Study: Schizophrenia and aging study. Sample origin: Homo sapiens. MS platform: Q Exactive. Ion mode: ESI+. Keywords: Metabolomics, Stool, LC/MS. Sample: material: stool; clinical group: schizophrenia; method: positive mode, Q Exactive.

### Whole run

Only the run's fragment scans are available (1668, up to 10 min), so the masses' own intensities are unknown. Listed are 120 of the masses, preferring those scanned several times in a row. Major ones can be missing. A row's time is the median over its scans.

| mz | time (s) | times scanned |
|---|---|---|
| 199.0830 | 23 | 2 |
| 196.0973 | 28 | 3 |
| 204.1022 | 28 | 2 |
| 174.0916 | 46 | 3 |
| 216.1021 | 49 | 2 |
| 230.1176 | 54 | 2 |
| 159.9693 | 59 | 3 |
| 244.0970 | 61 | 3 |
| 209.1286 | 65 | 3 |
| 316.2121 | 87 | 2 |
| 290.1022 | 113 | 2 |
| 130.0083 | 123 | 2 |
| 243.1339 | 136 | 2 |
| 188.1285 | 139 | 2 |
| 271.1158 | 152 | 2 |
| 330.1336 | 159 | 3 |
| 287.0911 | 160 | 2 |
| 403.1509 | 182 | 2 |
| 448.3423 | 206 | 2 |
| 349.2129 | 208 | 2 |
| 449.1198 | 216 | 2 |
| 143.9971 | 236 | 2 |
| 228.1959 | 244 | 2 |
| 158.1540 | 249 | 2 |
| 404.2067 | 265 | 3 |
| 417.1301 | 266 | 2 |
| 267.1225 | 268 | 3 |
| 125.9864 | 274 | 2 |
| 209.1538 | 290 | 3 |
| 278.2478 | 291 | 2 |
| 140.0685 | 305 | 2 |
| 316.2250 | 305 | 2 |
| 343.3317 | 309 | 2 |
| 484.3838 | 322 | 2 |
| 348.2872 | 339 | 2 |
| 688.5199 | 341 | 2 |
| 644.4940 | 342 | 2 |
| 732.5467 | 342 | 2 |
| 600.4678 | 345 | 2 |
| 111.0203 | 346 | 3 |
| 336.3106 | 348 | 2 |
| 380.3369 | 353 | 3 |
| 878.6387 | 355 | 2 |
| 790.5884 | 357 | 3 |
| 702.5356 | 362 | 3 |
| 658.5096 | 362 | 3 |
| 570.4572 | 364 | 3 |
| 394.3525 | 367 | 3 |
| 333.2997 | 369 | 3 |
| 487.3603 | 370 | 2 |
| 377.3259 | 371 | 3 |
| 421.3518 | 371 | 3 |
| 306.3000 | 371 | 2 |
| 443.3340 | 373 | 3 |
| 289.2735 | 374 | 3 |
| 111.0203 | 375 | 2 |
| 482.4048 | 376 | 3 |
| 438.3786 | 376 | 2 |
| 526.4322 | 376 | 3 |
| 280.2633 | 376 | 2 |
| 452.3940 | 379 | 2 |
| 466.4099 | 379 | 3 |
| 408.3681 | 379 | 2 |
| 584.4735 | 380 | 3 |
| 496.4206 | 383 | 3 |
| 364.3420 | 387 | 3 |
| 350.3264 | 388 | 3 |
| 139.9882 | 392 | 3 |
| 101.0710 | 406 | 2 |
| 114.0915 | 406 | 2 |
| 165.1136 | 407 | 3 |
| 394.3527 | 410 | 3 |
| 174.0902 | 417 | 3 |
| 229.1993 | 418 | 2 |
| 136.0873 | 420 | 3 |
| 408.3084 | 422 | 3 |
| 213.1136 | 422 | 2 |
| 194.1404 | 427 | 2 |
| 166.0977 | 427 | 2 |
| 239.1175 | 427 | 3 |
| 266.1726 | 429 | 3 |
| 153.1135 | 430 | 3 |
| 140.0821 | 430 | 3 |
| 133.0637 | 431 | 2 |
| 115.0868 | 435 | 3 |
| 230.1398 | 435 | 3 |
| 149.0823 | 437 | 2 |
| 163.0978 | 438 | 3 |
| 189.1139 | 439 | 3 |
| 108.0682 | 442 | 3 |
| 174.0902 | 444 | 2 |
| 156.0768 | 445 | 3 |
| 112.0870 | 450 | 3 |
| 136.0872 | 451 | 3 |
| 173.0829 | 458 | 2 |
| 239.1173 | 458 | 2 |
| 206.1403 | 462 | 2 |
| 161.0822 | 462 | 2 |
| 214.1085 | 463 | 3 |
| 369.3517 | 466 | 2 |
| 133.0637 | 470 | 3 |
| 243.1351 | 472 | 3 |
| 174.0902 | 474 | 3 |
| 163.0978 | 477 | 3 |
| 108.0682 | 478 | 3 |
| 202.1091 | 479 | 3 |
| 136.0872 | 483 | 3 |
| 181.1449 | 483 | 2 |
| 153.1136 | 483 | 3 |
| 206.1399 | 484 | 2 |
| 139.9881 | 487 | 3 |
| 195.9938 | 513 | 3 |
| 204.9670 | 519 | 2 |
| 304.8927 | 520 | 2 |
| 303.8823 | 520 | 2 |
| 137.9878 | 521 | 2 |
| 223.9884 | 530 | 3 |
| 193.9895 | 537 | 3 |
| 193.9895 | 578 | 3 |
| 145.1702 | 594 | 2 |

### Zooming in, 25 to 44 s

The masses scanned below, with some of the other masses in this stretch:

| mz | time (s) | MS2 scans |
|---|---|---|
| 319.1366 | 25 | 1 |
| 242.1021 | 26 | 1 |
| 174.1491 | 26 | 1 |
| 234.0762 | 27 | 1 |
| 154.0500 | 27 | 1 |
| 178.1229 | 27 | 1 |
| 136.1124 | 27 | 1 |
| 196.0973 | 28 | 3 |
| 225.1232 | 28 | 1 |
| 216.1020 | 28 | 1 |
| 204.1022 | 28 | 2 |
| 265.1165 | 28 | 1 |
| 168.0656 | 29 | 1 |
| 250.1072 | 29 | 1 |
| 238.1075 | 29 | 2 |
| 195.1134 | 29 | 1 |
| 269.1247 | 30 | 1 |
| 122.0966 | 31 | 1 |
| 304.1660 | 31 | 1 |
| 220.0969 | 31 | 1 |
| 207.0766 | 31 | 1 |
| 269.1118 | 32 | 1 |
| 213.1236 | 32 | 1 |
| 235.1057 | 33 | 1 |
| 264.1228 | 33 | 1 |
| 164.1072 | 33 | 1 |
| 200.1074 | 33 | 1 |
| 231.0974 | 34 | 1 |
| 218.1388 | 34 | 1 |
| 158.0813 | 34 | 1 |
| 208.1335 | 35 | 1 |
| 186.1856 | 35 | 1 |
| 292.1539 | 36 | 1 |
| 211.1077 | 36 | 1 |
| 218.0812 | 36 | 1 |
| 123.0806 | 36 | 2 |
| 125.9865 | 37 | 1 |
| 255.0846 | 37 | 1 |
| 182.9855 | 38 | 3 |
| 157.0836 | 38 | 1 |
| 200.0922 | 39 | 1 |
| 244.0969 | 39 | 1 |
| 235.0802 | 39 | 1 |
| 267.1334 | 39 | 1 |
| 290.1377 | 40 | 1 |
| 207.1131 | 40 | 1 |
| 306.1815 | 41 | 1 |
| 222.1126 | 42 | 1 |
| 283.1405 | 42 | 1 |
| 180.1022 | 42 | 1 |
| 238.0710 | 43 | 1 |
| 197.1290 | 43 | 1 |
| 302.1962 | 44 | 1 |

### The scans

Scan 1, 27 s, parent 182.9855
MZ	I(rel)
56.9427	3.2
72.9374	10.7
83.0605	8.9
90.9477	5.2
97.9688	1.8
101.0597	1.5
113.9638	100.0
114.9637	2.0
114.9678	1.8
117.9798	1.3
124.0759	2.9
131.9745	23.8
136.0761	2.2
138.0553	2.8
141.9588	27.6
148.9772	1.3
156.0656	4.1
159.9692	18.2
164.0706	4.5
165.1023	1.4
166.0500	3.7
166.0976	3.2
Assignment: Likely inorganic or metal-containing ion. Estimated probability 0.80.

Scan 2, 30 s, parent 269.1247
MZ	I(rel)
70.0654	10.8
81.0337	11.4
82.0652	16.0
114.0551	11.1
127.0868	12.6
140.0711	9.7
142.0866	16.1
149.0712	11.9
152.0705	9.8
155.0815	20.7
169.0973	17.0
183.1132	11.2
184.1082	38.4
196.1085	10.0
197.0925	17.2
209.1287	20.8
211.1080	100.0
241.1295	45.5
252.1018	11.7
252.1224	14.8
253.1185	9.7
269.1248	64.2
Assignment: Ion formula probably C11H17N4O4+. Estimated probability 0.67. Class: Carboxylic acids and derivatives.
Peaks:
- 70.0654: C4H8N+
- 81.0337: C5H5O+
- 82.0652: C5H8N+
- 114.0551: C5H8NO2+
- 127.0868: C6H11N2O+
- 140.0711: C7H10NO2+
- 142.0866: C7H12NO2+
- 149.0712: C8H9N2O+
- 152.0705: C8H10NO2+
- 155.0815: C7H11N2O2+
- 169.0973: C8H13N2O2+
- 183.1132: C9H15N2O2+ loss of C2H2N2O2
- 184.1082: C8H14N3O2+ loss of C3H3NO2
- 196.1085: C9H14N3O2+ loss of C2H3NO2
- 197.0925: C9H13N2O3+ loss of C2H4N2O
- 211.1080: C10H15N2O3+ loss of CH2N2O
- 241.1295: C10H17N4O3+ loss of CO
- 252.1224: C11H16N4O3+•
- 269.1248: C11H17N4O4+ precursor
Structure candidates for C11H16N4O4 [M+H]+, most likely first:
- 1,4,7,10-tetrazabicyclo[10.3.0]pentadecane-2,5,8,11-tetrone, O=C1CNC(=O)CNC(=O)C2CCCN2C(=O)CN1: 19%
- Razoxane, CC(CN1CC(=O)NC(=O)C1)N1CC(=O)NC(=O)C1: 16%
- 4,4'-propane-1,3-diyldipiperazine-2,6-dione, O=C1CN(CCCN2CC(=O)NC(=O)C2)CC(=O)N1: 4%
- 1-[2-(2,6-dioxopiperazin-1-yl)propyl]piperazine-2,6-dione, CC(CN1C(=O)CNCC1=O)N1C(=O)CNCC1=O: 3%
- something else: 58%

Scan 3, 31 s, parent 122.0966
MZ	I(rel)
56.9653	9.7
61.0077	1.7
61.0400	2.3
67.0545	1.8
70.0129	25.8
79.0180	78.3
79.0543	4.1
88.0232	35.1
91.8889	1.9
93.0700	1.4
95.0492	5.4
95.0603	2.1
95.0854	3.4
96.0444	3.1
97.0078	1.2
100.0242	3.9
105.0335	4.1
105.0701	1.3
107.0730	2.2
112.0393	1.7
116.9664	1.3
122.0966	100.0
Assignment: Composition C8H12N+; not identified further. This scan alone may not settle the call. Some main peaks are unassigned, so the spectrum may be mixed.

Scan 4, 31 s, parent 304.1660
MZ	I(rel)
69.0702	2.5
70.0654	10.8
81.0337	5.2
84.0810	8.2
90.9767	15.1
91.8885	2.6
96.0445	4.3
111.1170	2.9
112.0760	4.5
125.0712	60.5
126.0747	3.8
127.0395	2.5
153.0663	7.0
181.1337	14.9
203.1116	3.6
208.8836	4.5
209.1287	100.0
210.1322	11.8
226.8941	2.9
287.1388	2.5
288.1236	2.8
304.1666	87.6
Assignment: Ion formula probably C16H22N3O3+. Estimated probability 0.51.
Peaks:
- 70.0654: C4H8N+
- 81.0337: C5H5O+
- 84.0810: C5H10N+
- 96.0445: C5H6NO+
- 112.0760: C6H10NO+
- 125.0712: C6H9N2O+
- 153.0663: C7H9N2O2+
- 181.1337: C10H17N2O+
- 209.1287: C11H17N2O2+ loss of C5H5NO
- 304.1666: C16H22N3O3+ precursor

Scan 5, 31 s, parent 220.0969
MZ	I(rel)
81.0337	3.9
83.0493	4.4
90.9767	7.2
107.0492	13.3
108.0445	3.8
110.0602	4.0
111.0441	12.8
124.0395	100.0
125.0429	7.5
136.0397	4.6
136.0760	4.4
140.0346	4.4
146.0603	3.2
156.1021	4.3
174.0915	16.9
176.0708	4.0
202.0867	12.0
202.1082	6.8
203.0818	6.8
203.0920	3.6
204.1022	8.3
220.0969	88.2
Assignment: Composition C12H14NO3+; not identified further. Estimated probability 1.00.
Peaks:
- 83.0493: C5H7O+
- 107.0492: C7H7O+
- 111.0441: C6H7O2+
- 124.0395: C6H6NO2+ loss of C6H8O
- 136.0397: C7H6NO2+ loss of C5H8O
- 136.0760: C8H10NO+ loss of C4H4O2
- 140.0346: C6H6NO3+ loss of C6H8
- 174.0915: C11H12NO+ loss of CH2O2
- 202.0867: C12H12NO2+ loss of H2O
- 220.0969: C12H14NO3+ precursor

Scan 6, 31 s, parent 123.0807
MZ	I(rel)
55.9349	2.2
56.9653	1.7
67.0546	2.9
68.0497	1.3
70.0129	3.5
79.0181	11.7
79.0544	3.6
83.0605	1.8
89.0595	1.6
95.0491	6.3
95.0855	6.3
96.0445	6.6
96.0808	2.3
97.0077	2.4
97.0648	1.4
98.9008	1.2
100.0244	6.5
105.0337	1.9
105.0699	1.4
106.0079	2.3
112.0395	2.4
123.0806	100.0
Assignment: Ion C8H11O+, likely [M+H]+ of C8H10O; structure open.

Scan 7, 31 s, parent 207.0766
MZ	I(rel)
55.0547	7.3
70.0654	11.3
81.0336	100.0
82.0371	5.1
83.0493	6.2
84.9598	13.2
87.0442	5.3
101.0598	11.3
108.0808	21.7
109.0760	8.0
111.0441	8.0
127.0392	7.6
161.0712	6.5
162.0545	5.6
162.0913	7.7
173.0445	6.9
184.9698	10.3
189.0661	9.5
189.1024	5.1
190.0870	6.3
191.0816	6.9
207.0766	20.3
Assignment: Ion formula probably C10H11N2O3+. Estimated probability 0.79.
Peaks:
- 55.0547: C4H7+
- 70.0654: C4H8N+
- 81.0336: C5H5O+
- 83.0493: C5H7O+
- 87.0442: C4H7O2+
- 108.0808: C7H10N+ loss of C3HNO3
- 109.0760: C6H9N2+ loss of C4H2O3
- 111.0441: C6H7O2+ loss of C4H4N2O
- 127.0392: C6H7O3+ loss of C4H4N2
- 161.0712: C9H9N2O+ loss of CH2O2
- 162.0545: C9H8NO2+ loss of CH3NO
- 189.0661: C10H9N2O2+ loss of H2O
- 207.0766: C10H11N2O3+ precursor

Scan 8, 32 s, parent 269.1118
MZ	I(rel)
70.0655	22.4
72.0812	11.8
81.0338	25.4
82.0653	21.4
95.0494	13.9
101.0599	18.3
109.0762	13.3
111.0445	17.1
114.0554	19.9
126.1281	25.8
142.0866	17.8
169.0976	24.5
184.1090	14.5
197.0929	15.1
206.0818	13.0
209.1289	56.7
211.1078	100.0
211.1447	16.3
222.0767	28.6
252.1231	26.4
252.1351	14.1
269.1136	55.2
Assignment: Ion formula probably C12H17N2O5+. This scan alone may not settle the call. Estimated probability 0.62.
Peaks:
- 70.0655: C4H8N+
- 72.0812: C4H10N+
- 81.0338: C5H5O+
- 82.0653: C5H8N+
- 95.0494: C6H7O+
- 101.0599: C5H9O2+
- 109.0762: C6H9N2+
- 111.0445: C6H7O2+
- 114.0554: C5H8NO2+
- 142.0866: C7H12NO2+
- 169.0976: C8H13N2O2+
- 197.0929: C9H13N2O3+ loss of C3H4O2
- 206.0818: C11H12NO3+ loss of CH5NO2
- 211.1078: C10H15N2O3+ loss of C2H2O2
- 222.0767: C11H12NO4+ loss of CH5NO
- 269.1136: C12H17N2O5+ precursor

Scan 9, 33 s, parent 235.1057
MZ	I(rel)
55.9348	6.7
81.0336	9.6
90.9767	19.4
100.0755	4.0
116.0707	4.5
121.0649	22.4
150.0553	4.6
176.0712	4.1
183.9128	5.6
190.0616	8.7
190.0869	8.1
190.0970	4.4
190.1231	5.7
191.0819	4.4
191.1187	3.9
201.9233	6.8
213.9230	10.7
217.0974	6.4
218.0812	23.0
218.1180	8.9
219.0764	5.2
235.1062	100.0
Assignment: Composition C10H16N2NaO3+; not identified further. This ion alone may not settle the call.

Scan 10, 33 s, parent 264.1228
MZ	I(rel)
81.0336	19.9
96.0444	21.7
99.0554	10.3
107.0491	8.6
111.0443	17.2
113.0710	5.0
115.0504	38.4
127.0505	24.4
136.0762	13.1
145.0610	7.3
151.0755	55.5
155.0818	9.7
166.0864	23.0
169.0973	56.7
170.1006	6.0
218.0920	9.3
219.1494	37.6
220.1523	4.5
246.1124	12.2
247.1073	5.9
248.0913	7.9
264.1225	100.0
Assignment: Ion formula probably C14H18NO4+. The call may need more than this one scan.

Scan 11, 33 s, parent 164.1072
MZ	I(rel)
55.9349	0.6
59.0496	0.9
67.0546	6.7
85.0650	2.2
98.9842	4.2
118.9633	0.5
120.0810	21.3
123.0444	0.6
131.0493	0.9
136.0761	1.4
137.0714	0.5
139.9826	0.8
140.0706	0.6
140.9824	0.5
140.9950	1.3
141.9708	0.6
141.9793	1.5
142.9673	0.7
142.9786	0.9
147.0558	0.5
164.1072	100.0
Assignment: Composition C10H14NO+; not identified further. This scan alone may not settle the call. Estimated probability 0.90.
Peaks:
- 59.0496: C3H7O+
- 67.0546: C5H7+ loss of C5H7NO
- 85.0650: C5H9O+ loss of C5H5N
- 120.0810: C8H10N+ loss of C2H4O
- 136.0761: C8H10NO+ loss of C2H4
- 164.1072: C10H14NO+ precursor

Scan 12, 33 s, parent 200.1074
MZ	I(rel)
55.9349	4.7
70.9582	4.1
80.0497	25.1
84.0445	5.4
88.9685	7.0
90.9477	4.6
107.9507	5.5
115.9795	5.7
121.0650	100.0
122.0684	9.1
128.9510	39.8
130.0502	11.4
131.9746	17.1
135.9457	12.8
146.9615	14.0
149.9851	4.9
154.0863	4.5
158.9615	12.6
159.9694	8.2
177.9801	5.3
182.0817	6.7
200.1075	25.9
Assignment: Ion formula probably C13H14NO+. The call may need more than this one scan. Estimated probability 0.80.
Peaks:
- 80.0497: C5H6N+
- 84.0445: C4H6NO+
- 121.0650: C8H9O+ loss of C5H5N
- 200.1075: C13H14NO+ precursor
Structure candidates, most likely first:
- 4-(2-pyridin-1-ium-1-ylethyl)phenolate, [O-]c1ccc(CC[n+]2ccccc2)cc1 as [M]+: 35%
- 2-(2-pyridin-1-ium-1-ylethyl)phenol, Oc1ccccc1CC[n+]1ccccc1 as [M]+: 5%
- something else: 60%

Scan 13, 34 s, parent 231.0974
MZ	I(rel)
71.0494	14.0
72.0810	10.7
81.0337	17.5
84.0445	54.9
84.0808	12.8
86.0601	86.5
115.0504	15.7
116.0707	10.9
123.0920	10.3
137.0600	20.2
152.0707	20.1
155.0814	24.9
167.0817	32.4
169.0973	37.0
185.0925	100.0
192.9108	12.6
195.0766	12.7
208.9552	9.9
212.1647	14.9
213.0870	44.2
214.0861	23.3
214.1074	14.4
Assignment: Ion C9H15N2O5+, likely [M+H]+ of C9H14N2O5; structure open. Estimated probability 0.91.
Peaks:
- 71.0494: C4H7O+
- 72.0810: C4H10N+
- 81.0337: C5H5O+
- 84.0445: C4H6NO+
- 84.0808: C5H10N+
- 86.0601: C4H8NO+
- 115.0504: C4H7N2O2+
- 116.0707: C5H10NO2+
- 123.0920: C7H11N2+
- 137.0600: C8H9O2+ loss of CH6N2O3
- 152.0707: C8H10NO2+ loss of CH5NO3
- 155.0814: C7H11N2O2+ loss of C2H4O3
- 167.0817: C8H11N2O2+ loss of CH2O2 + H2O
- 169.0973: C8H13N2O2+ loss of CH2O3
- 185.0925: C8H13N2O3+ loss of CH2O2
- 195.0766: C9H11N2O3+ loss of 2 H2O
- 213.0870: C9H13N2O4+ loss of H2O

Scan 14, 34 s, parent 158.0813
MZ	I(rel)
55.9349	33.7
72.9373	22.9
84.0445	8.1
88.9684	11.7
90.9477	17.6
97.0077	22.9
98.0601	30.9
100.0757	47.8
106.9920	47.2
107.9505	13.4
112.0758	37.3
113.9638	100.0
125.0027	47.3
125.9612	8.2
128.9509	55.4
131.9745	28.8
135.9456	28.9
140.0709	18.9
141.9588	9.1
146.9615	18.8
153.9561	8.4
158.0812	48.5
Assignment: Ion C7H12NO3+, likely [M+H]+ of C7H11NO3; structure open. Some main peaks are unassigned, so the spectrum may be mixed.

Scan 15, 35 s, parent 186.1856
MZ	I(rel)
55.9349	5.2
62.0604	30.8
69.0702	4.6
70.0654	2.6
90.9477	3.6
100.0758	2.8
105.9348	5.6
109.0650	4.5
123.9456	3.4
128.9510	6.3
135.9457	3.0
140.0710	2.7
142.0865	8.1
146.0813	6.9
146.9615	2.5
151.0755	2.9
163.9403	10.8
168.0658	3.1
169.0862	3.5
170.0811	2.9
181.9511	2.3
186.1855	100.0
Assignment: Fragments with one fitting formula: 100.0758 C5H10NO+, 70.0654 C4H8N+, 69.0702 C5H9+, 62.0604 C2H8NO+. Formula: undetermined. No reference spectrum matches.

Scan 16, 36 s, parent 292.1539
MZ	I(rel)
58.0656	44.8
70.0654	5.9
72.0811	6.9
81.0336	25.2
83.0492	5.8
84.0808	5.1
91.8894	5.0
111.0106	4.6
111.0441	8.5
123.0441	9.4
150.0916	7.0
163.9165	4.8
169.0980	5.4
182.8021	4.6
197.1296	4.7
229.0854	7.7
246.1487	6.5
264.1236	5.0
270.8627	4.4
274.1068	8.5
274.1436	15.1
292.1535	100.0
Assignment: Ion formula probably C16H22NO4+. Estimated probability 0.86.
Peaks:
- 58.0656: C3H8N+
- 70.0654: C4H8N+
- 72.0811: C4H10N+
- 81.0336: C5H5O+
- 83.0492: C5H7O+
- 84.0808: C5H10N+
- 111.0441: C6H7O2+
- 123.0441: C7H7O2+
- 150.0916: C9H12NO+
- 229.0854: C14H13O3+
- 246.1487: C15H20NO2+ loss of CH2O2
- 264.1236: C14H18NO4+ loss of C2H4
- 274.1436: C16H20NO3+ loss of H2O
- 292.1535: C16H22NO4+ precursor

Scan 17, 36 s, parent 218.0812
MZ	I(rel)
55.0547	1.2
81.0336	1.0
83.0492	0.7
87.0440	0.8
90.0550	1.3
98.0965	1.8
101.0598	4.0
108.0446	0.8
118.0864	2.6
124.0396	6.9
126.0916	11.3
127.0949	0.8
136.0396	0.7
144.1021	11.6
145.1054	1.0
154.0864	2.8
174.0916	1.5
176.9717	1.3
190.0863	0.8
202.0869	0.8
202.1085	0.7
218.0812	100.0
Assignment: Ion formula probably C12H12NO3+. This scan alone may not settle the call.

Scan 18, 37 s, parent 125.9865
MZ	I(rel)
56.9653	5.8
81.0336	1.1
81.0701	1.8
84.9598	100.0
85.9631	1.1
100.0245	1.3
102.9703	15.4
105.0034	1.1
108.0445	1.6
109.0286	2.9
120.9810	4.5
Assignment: Reads as calcium adduct ion (CaC3H4NO2+). Estimated probability 0.65.

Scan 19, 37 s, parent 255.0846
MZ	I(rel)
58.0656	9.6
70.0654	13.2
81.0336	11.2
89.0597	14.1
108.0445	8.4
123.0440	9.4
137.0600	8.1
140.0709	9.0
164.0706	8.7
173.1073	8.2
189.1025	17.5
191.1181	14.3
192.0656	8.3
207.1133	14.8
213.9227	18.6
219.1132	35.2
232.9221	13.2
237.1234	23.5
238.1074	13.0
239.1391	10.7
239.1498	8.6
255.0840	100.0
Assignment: Fragments with one fitting formula: 123.0440 C7H7O2+, 108.0445 C6H6NO+, 89.0597 C4H9O2+, 81.0336 C5H5O+, 70.0654 C4H8N+, 58.0656 C3H8N+. Commonly read as 89.0597 (polyethylene glycol unit), 70.0654 (proline immonium), though other structures fit. Formula: undetermined. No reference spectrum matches.

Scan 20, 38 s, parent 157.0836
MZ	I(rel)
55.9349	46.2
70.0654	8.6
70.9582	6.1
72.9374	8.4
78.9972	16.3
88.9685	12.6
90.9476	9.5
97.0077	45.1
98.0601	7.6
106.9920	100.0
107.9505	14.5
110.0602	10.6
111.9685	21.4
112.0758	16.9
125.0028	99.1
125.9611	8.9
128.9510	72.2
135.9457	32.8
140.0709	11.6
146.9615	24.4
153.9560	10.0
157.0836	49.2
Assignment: Ion formula probably C6H14NaO3+. This ion alone may not settle the call. Some main peaks are unassigned, so the spectrum may be mixed.

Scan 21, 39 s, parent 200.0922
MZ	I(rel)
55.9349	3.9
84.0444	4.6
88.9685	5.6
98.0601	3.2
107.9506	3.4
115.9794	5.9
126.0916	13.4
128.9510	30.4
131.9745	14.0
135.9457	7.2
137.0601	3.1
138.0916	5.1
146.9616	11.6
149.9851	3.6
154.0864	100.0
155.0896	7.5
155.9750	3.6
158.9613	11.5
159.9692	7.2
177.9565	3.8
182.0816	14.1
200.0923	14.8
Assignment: Ion formula probably C9H14NO4+. Estimated probability 0.88. Class: Carboxylic acids and derivatives.
Peaks:
- 84.0444: C4H6NO+
- 126.0916: C7H12NO+ loss of C2H2O3
- 138.0916: C8H12NO+ loss of CH2O3
- 154.0864: C8H12NO2+ loss of CH2O2
- 182.0816: C9H12NO3+ loss of H2O
- 200.0923: C9H14NO4+ precursor

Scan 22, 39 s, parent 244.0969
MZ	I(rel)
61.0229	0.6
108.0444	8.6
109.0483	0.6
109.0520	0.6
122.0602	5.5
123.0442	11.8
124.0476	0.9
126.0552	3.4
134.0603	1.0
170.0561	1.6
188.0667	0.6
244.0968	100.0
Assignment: Ion C14H14NO3+, likely [M+H]+ of C14H13NO3; structure open. Estimated probability 0.82.
Peaks:
- 108.0444: C6H6NO+
- 122.0602: C7H8NO+
- 123.0442: C7H7O2+
- 126.0552: C6H8NO2+
- 134.0603: C8H8NO+
- 244.0968: C14H14NO3+ precursor

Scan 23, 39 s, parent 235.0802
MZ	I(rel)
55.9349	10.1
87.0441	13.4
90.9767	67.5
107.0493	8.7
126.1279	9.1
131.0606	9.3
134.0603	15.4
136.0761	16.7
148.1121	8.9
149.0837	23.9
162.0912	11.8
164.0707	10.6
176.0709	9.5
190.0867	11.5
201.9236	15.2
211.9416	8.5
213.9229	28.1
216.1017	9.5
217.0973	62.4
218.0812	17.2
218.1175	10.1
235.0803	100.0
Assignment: Composition C8H12N4NaO3+; not identified further. This ion alone may not settle the call.

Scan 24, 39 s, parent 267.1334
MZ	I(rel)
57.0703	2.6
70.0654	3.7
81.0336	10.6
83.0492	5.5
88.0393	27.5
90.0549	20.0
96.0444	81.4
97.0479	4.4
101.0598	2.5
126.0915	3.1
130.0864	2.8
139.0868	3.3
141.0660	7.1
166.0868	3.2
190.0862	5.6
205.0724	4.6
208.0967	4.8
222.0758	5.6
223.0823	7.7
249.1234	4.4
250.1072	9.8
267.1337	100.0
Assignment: Composition C13H19N2O4+; not identified further. Estimated probability 0.94. Class: Carboxylic acids and derivatives.
Peaks:
- 70.0654: C4H8N+
- 81.0336: C5H5O+
- 83.0492: C5H7O+
- 88.0393: C3H6NO2+
- 90.0549: C3H8NO2+
- 96.0444: C5H6NO+
- 139.0868: C7H11N2O+
- 141.0660: C6H9N2O2+
- 190.0862: C11H12NO2+ loss of C2H7NO2
- 208.0967: C11H14NO3+ loss of C2H5NO
- 222.0758: C11H12NO4+ loss of C2H7N
- 249.1234: C13H17N2O3+ loss of H2O
- 250.1072: C13H16NO4+ loss of NH3
- 267.1337: C13H19N2O4+ precursor

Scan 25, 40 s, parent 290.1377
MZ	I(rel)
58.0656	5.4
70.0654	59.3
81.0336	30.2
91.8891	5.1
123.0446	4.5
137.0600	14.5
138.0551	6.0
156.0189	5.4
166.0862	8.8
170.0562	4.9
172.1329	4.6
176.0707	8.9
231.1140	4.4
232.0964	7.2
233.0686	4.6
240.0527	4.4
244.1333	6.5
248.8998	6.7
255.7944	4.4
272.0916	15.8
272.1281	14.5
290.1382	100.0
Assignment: Losses from the precursor: H2O to 272.1281, CH2O2 to 244.1333. Ranked ion formulas (unconfirmed): C16H20NO4+ 0.86. Top candidate: [M+H]+ of C16H19NO4. Under C16H20NO4+: assigned product ions: 272.1281 C16H18NO3+, 244.1333 C15H18NO2+, 232.0964 C13H14NO3+, 176.0707 C10H10NO2+, 166.0862 C9H12NO2+, 138.0551 C7H8NO2+, 137.0600 C8H9O2+, 123.0446 C7H7O2+, 81.0336 C5H5O+, 70.0654 C4H8N+, 58.0656 C3H8N+. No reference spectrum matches.

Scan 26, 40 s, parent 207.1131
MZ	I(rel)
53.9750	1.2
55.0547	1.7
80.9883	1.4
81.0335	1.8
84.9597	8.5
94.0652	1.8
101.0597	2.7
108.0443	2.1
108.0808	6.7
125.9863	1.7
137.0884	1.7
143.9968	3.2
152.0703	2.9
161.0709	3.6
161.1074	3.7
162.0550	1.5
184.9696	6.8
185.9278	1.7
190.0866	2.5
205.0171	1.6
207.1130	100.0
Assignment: Composition C11H15N2O2+; not identified further. Estimated probability 0.96.
Peaks:
- 55.0547: C4H7+
- 81.0335: C5H5O+
- 94.0652: C6H8N+
- 101.0597: C5H9O2+
- 108.0443: C6H6NO+ loss of C5H9NO
- 108.0808: C7H10N+ loss of C4H5NO2
- 152.0703: C8H10NO2+ loss of C3H5N
- 161.0709: C9H9N2O+ loss of C2H6O
- 161.1074: C10H13N2+ loss of CH2O2
- 162.0550: C9H8NO2+ loss of C2H7N
- 190.0866: C11H12NO2+ loss of NH3
- 207.1130: C11H15N2O2+ precursor

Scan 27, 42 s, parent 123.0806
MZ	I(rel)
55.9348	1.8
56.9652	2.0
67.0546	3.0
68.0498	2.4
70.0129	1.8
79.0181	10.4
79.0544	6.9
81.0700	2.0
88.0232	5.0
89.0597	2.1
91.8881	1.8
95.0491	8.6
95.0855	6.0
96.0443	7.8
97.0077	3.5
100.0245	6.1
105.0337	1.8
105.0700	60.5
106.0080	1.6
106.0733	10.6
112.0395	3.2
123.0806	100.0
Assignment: Ion C8H11O+, likely [M+H]+ of C8H10O; structure open. Estimated probability 0.99.
Peaks:
- 67.0546: C5H7+ loss of C3H4O
- 79.0181: C5H3O+ loss of C3H8
- 79.0544: C6H7+ loss of C2H4O
- 95.0491: C6H7O+ loss of C2H4
- 95.0855: C7H11+ loss of CO
- 105.0700: C8H9+ loss of H2O
- 123.0806: C8H11O+ precursor

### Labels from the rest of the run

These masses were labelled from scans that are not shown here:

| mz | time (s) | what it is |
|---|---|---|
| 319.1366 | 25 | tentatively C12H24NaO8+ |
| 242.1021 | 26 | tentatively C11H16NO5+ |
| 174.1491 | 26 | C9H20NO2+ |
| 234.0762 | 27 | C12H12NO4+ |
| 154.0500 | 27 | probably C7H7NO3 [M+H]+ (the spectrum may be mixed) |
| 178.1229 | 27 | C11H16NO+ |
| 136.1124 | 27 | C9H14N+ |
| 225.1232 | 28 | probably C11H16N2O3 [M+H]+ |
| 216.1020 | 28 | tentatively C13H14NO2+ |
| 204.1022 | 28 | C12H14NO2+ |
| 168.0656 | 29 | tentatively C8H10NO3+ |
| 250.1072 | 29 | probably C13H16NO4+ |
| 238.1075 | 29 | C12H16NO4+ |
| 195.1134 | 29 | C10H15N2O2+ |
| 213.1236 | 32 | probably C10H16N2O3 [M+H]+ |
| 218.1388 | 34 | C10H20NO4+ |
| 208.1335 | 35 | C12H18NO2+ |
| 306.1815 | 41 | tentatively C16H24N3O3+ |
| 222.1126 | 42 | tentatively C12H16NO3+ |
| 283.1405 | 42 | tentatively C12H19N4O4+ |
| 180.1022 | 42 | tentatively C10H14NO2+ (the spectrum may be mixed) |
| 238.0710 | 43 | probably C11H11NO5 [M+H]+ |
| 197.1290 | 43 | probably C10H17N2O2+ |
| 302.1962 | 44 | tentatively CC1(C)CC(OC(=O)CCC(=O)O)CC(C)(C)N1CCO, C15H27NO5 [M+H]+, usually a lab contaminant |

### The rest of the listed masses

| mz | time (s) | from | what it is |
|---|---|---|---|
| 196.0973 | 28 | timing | probably [M+H-NH3]+ of the molecule that gives 213.1236 (C10H16N2O3) |
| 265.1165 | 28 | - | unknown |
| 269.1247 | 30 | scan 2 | tentatively C11H17N4O4+ |
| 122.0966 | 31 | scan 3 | probably C8H12N+ (the spectrum may be mixed) |
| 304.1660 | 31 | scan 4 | tentatively C16H22N3O3+ |
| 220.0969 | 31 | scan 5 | C12H14NO3+ |
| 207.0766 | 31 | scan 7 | tentatively C10H11N2O3+ |
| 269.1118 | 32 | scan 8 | tentatively C12H17N2O5+ |
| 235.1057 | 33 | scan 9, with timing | probably [M+Na]+ of the molecule that gives 213.1236 (C10H16N2O3) |
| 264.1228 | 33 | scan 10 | tentatively C14H18NO4+ |
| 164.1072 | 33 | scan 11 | probably C10H14NO+ |
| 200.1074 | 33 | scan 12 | tentatively C13H14NO+ |
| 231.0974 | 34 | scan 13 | probably C9H14N2O5 [M+H]+ |
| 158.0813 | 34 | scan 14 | probably C7H11NO3 [M+H]+ (the spectrum may be mixed) |
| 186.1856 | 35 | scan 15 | unknown |
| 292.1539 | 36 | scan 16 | tentatively C16H22NO4+ |
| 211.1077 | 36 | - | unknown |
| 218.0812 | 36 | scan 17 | tentatively C12H12NO3+ |
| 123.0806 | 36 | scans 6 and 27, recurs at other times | probably C8H10O [M+H]+ (perhaps background, or a peak's tail) |
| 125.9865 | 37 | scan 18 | probably a calcium adduct ion |
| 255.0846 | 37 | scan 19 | unknown |
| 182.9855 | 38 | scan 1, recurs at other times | probably an inorganic or metal-containing ion (perhaps background, or a peak's tail) |
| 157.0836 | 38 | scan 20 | tentatively C6H14NaO3+ (the spectrum may be mixed) |
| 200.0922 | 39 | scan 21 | tentatively C9H14NO4+ |
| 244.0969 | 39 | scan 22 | probably C14H13NO3 [M+H]+ |
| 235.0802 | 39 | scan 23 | probably C8H12N4NaO3+ |
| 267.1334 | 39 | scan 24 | C13H19N2O4+ |
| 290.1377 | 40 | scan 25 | unknown |
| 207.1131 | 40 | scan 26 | C11H15N2O2+ |

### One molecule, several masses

- At 32 s, 3 masses probably come from one molecule, C10H16N2O3: 213.1236 [M+H]+, 235.1057 [M+Na]+ and 196.0973 [M+H-NH3]+.